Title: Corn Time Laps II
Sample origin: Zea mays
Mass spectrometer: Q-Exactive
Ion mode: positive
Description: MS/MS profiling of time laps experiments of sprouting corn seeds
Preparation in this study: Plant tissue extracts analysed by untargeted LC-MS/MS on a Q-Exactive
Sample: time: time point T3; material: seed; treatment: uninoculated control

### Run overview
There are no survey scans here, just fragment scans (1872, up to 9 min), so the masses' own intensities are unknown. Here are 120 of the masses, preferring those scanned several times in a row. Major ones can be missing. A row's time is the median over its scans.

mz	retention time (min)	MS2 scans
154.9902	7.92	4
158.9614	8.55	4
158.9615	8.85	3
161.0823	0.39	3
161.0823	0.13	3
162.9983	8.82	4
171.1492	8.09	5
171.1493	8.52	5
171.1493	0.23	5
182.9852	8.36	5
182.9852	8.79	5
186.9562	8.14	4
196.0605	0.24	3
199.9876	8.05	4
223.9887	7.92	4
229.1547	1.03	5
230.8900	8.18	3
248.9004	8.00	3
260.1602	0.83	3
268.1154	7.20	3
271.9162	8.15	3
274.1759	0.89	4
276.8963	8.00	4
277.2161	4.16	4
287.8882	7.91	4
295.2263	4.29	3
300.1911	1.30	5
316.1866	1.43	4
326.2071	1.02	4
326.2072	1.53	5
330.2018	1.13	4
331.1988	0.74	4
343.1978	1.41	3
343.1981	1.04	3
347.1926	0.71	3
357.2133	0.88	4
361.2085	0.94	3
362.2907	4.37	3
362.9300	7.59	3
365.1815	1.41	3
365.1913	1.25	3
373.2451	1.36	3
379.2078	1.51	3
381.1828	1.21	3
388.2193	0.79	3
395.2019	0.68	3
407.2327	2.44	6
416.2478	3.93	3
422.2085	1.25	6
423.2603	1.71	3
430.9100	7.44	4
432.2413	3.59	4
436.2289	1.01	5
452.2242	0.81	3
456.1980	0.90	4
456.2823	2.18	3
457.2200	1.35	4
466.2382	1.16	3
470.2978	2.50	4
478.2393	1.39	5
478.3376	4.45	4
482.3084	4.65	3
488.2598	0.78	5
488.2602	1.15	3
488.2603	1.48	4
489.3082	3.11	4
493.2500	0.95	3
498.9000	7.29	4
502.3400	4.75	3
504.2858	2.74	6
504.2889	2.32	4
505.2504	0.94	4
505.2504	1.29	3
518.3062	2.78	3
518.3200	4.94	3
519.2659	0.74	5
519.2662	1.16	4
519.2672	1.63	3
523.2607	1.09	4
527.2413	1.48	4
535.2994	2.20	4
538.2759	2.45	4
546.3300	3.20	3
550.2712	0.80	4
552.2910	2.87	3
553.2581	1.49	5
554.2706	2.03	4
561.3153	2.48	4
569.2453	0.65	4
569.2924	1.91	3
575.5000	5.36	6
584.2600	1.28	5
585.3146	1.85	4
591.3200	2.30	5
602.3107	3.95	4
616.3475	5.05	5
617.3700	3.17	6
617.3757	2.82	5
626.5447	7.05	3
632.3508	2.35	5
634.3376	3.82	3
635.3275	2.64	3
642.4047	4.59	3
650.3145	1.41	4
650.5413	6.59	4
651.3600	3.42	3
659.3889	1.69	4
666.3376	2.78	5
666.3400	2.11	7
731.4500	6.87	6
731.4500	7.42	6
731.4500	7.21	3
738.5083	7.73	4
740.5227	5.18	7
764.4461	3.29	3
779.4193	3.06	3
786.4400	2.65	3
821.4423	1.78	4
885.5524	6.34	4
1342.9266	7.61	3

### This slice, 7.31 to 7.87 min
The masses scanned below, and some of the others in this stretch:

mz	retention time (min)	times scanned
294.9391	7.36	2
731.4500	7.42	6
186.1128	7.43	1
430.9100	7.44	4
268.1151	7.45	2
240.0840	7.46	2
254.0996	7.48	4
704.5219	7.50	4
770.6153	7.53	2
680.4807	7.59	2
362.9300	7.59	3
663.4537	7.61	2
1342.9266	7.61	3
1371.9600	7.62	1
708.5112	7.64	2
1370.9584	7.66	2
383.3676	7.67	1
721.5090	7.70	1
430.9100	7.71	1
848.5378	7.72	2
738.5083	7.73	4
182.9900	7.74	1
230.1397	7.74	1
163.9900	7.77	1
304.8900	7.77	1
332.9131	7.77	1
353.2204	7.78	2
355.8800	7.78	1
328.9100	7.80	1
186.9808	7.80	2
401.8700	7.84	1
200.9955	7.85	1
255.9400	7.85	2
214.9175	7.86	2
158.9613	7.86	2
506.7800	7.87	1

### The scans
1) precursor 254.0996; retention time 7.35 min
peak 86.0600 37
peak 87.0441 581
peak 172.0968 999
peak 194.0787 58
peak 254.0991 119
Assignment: Tentatively 2-[acetyl(2-acetyloxyethyl)amino]ethyl acetate, CC(=O)OCCN(CCOC(C)=O)C(C)=O (C10H17NO5, [M+Na]+). Class: Carboxylic acids and derivatives.
Possible structures for C10H17NO5 [M+Na]+ (probability):
2-[acetyl(2-acetyloxyethyl)amino]ethyl acetate, CC(=O)OCCN(CCOC(C)=O)C(C)=O, p=65%
none of these, p=35%
Peak formulas, by exact mass:
87.0441 C4H7O2+
172.0968 C8H14NO3+
194.0787 C8H13NNaO3+
254.0991 C10H17NNaO5+ (precursor)

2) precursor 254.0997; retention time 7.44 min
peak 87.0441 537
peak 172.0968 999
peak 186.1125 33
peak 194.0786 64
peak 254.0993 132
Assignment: Tentatively 2-[acetyl(2-acetyloxyethyl)amino]ethyl acetate, CC(=O)OCCN(CCOC(C)=O)C(C)=O (C10H17NO5, [M+Na]+). Class: Carboxylic acids and derivatives.
Possible structures for C10H17NO5 [M+Na]+ (probability):
2-[acetyl(2-acetyloxyethyl)amino]ethyl acetate, CC(=O)OCCN(CCOC(C)=O)C(C)=O, p=65%
none of these, p=35%
Peak formulas, by exact mass:
87.0441 C4H7O2+
172.0968 C8H14NO3+
194.0786 C8H13NNaO3+
254.0993 C10H17NNaO5+ (precursor)

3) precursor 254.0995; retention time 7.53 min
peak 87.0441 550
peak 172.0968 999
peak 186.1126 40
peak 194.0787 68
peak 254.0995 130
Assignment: Tentatively 2-[acetyl(2-acetyloxyethyl)amino]ethyl acetate, CC(=O)OCCN(CCOC(C)=O)C(C)=O (C10H17NO5, [M+Na]+). Class: Carboxylic acids and derivatives.
Possible structures for C10H17NO5 [M+Na]+ (probability):
2-[acetyl(2-acetyloxyethyl)amino]ethyl acetate, CC(=O)OCCN(CCOC(C)=O)C(C)=O, p=65%
none of these, p=35%
Peak formulas, by exact mass:
87.0441 C4H7O2+
172.0968 C8H14NO3+
186.1126 C9H16NO3+
194.0787 C8H13NNaO3+
254.0995 C10H17NNaO5+ (precursor)

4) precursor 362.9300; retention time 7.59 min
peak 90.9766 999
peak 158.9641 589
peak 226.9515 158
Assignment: Likely salt cluster ion.

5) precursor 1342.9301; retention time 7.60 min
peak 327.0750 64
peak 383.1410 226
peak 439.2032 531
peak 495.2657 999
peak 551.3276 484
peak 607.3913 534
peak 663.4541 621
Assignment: Tentatively Tris(2,4-di-tert-butylphenyl)phosphate, CC(C)(C)c1ccc(OP(=O)(Oc2ccc(C(C)(C)C)cc2C(C)(C)C)Oc2ccc(C(C)(C)C)cc2C(C)(C)C)c(C(C)(C)C)c1 (C42H63O4P, [2M+NH4]+). Another ion of the same compound would help confirm this.
Peak formulas, by exact mass:
327.0750 C11H21O7P2+

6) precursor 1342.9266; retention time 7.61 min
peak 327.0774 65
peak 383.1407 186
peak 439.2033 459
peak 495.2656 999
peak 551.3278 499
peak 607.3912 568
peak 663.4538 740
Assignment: Tentative composition C84H130NO8P2+. Another ion of the same compound would help confirm this. Much of the strong signal is not assigned to this ion.

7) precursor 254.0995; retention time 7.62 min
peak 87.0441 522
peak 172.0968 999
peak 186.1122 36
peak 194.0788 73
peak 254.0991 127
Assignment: Tentatively 2-[acetyl(2-acetyloxyethyl)amino]ethyl acetate, CC(=O)OCCN(CCOC(C)=O)C(C)=O (C10H17NO5, [M+Na]+). Class: Carboxylic acids and derivatives.
Possible structures for C10H17NO5 [M+Na]+ (probability):
2-[acetyl(2-acetyloxyethyl)amino]ethyl acetate, CC(=O)OCCN(CCOC(C)=O)C(C)=O, p=65%
none of these, p=35%
Peak formulas, by exact mass:
87.0441 C4H7O2+
172.0968 C8H14NO3+
194.0788 C8H13NNaO3+
254.0991 C10H17NNaO5+ (precursor)

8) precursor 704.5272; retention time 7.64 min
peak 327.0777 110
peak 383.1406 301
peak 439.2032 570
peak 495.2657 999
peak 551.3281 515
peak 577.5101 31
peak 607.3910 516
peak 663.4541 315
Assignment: Tentative composition C38H75NO8P+. This scan alone may not settle the call. Much of the strong signal is not assigned to this ion.

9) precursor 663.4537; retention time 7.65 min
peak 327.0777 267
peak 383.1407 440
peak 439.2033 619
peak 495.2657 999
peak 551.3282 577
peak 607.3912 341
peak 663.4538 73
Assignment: Appears at about the same time as scan 5, and together they fit one molecule, C42H63O4P, as [2M+NH4]+ there and [M+H]+ here. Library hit: Tris(2,4-di-tert-butylphenyl)phosphate; C42H63O4P; [M+H]+; P(=O)(Oc1ccc(C(C)(C)C)cc1C(C)(C)C)(Oc1ccc(C(C)(C)C)cc1C(C)(C)C)Oc1ccc(C(C)(C)C)cc1C(C)(C)C. Compound class: Organic acids and derivatives > Organic phosphoric acids and derivatives.
Peak formulas, by exact mass:
383.1407 C22H24O4P+
439.2033 C26H32O4P+
495.2657 C30H40O4P+
551.3282 C34H48O4P+
607.3912 C38H56O4P+
663.4538 C42H64O4P+ (precursor)

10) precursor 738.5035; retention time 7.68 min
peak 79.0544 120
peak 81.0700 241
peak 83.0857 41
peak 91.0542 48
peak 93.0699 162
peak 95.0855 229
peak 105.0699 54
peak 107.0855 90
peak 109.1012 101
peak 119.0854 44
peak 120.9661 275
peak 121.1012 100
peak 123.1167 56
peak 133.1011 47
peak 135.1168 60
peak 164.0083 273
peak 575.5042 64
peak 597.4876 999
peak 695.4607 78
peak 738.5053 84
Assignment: Likely the lipid PE 34:2 (C39H74NO8P, [M+Na]+). Another ion of the same compound would help confirm this.
Peak formulas, by exact mass:
79.0544 C6H7+
81.0700 C6H9+
83.0857 C6H11+
91.0542 C7H7+
93.0699 C7H9+
95.0855 C7H11+
105.0699 C8H9+
107.0855 C8H11+
109.1012 C8H13+
119.0854 C9H11+
121.1012 C9H13+
123.1167 C9H15+
133.1011 C10H13+
135.1168 C10H15+
164.0083 C2H8NNaO4P+
695.4607 C37H69NaO8P+
738.5053 C39H74NNaO8P+ (precursor)

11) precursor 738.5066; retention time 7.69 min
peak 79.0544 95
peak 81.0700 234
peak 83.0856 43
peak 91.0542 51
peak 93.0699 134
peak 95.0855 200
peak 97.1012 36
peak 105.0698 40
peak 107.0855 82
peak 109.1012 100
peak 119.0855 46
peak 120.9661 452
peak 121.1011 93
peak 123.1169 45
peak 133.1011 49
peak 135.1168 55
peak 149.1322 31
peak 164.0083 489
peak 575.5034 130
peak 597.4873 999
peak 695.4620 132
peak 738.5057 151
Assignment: Likely the lipid PE 34:2 (C39H74NO8P, [M+Na]+). Another ion of the same compound would help confirm this.
Peak formulas, by exact mass:
79.0544 C6H7+
81.0700 C6H9+
83.0856 C6H11+
91.0542 C7H7+
93.0699 C7H9+
95.0855 C7H11+
105.0698 C8H9+
107.0855 C8H11+
109.1012 C8H13+
119.0855 C9H11+
121.1011 C9H13+
123.1169 C9H15+
133.1011 C10H13+
135.1168 C10H15+
164.0083 C2H8NNaO4P+
695.4620 C37H69NaO8P+
738.5057 C39H74NNaO8P+ (precursor)

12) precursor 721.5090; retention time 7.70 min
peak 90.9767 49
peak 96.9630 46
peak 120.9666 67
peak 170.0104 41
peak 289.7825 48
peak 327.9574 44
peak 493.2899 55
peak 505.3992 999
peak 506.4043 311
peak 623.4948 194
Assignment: Tentative composition C44H70N2O4P+. Another ion of the same compound would help confirm this.

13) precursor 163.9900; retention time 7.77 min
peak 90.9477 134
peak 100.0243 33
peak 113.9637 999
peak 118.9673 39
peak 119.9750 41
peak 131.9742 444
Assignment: Likely inorganic or metal-containing ion.

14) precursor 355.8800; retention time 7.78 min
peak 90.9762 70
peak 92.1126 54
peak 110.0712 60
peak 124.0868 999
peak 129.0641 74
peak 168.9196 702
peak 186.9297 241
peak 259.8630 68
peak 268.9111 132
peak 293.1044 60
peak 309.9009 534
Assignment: Likely inorganic or metal-containing ion.

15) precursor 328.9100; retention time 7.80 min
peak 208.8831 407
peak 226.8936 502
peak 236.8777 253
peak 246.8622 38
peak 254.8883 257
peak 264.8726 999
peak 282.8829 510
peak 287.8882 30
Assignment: Likely inorganic or metal-containing ion.

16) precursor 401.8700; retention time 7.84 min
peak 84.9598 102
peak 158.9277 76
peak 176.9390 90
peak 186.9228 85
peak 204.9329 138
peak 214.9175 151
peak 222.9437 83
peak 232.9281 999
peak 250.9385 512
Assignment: Likely inorganic or metal-containing ion.

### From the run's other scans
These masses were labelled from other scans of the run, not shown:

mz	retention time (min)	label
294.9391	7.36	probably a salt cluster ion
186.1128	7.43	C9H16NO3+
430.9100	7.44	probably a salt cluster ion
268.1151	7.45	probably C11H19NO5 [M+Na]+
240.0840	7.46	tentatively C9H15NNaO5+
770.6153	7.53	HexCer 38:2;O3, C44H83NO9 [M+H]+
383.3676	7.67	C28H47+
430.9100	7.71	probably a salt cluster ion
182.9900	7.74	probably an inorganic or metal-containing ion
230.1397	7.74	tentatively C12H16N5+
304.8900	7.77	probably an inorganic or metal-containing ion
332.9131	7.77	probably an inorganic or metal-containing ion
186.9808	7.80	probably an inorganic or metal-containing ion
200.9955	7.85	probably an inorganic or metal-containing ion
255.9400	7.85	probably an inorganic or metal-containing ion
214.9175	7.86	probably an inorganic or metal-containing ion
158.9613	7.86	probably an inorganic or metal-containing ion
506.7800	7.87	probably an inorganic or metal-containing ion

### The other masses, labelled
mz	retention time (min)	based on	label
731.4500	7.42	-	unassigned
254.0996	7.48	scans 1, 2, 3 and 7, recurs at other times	tentatively 2-[acetyl(2-acetyloxyethyl)amino]ethyl acetate, C10H17NO5 [M+Na]+, usually a lab contaminant (perhaps background, or a peak's tail)
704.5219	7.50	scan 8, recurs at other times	tentatively C38H75NO8P+ (the spectrum may be mixed) (perhaps background, or a peak's tail)
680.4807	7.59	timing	probably [M+NH4]+ of the molecule that gives 663.4537 (putatively Tris(2,4-di-tert-butylphenyl)phosphate), usually a lab contaminant
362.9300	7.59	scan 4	probably a salt cluster ion
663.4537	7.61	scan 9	putatively Tris(2,4-di-tert-butylphenyl)phosphate, C42H63O4P [M+H]+, usually a lab contaminant
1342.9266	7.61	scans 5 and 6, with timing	probably [2M+NH4]+ of the molecule that gives 663.4537 (putatively Tris(2,4-di-tert-butylphenyl)phosphate), usually a lab contaminant
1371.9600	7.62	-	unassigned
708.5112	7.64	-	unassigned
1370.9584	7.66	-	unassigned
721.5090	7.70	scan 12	tentatively C44H70N2O4P+
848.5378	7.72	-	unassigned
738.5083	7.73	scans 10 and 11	likely PE 34:2, C39H74NO8P [M+Na]+
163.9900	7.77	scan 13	probably an inorganic or metal-containing ion
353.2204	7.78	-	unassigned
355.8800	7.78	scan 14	probably an inorganic or metal-containing ion
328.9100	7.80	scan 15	probably an inorganic or metal-containing ion
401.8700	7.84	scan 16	probably an inorganic or metal-containing ion

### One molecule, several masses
- At 7.61 min, 3 masses probably come from one molecule, putatively Tris(2,4-di-tert-butylphenyl)phosphate (C42H63O4P), usually a lab contaminant: 663.4537 [M+H]+, 680.4807 [M+NH4]+ and 1342.9266 [2M+NH4]+.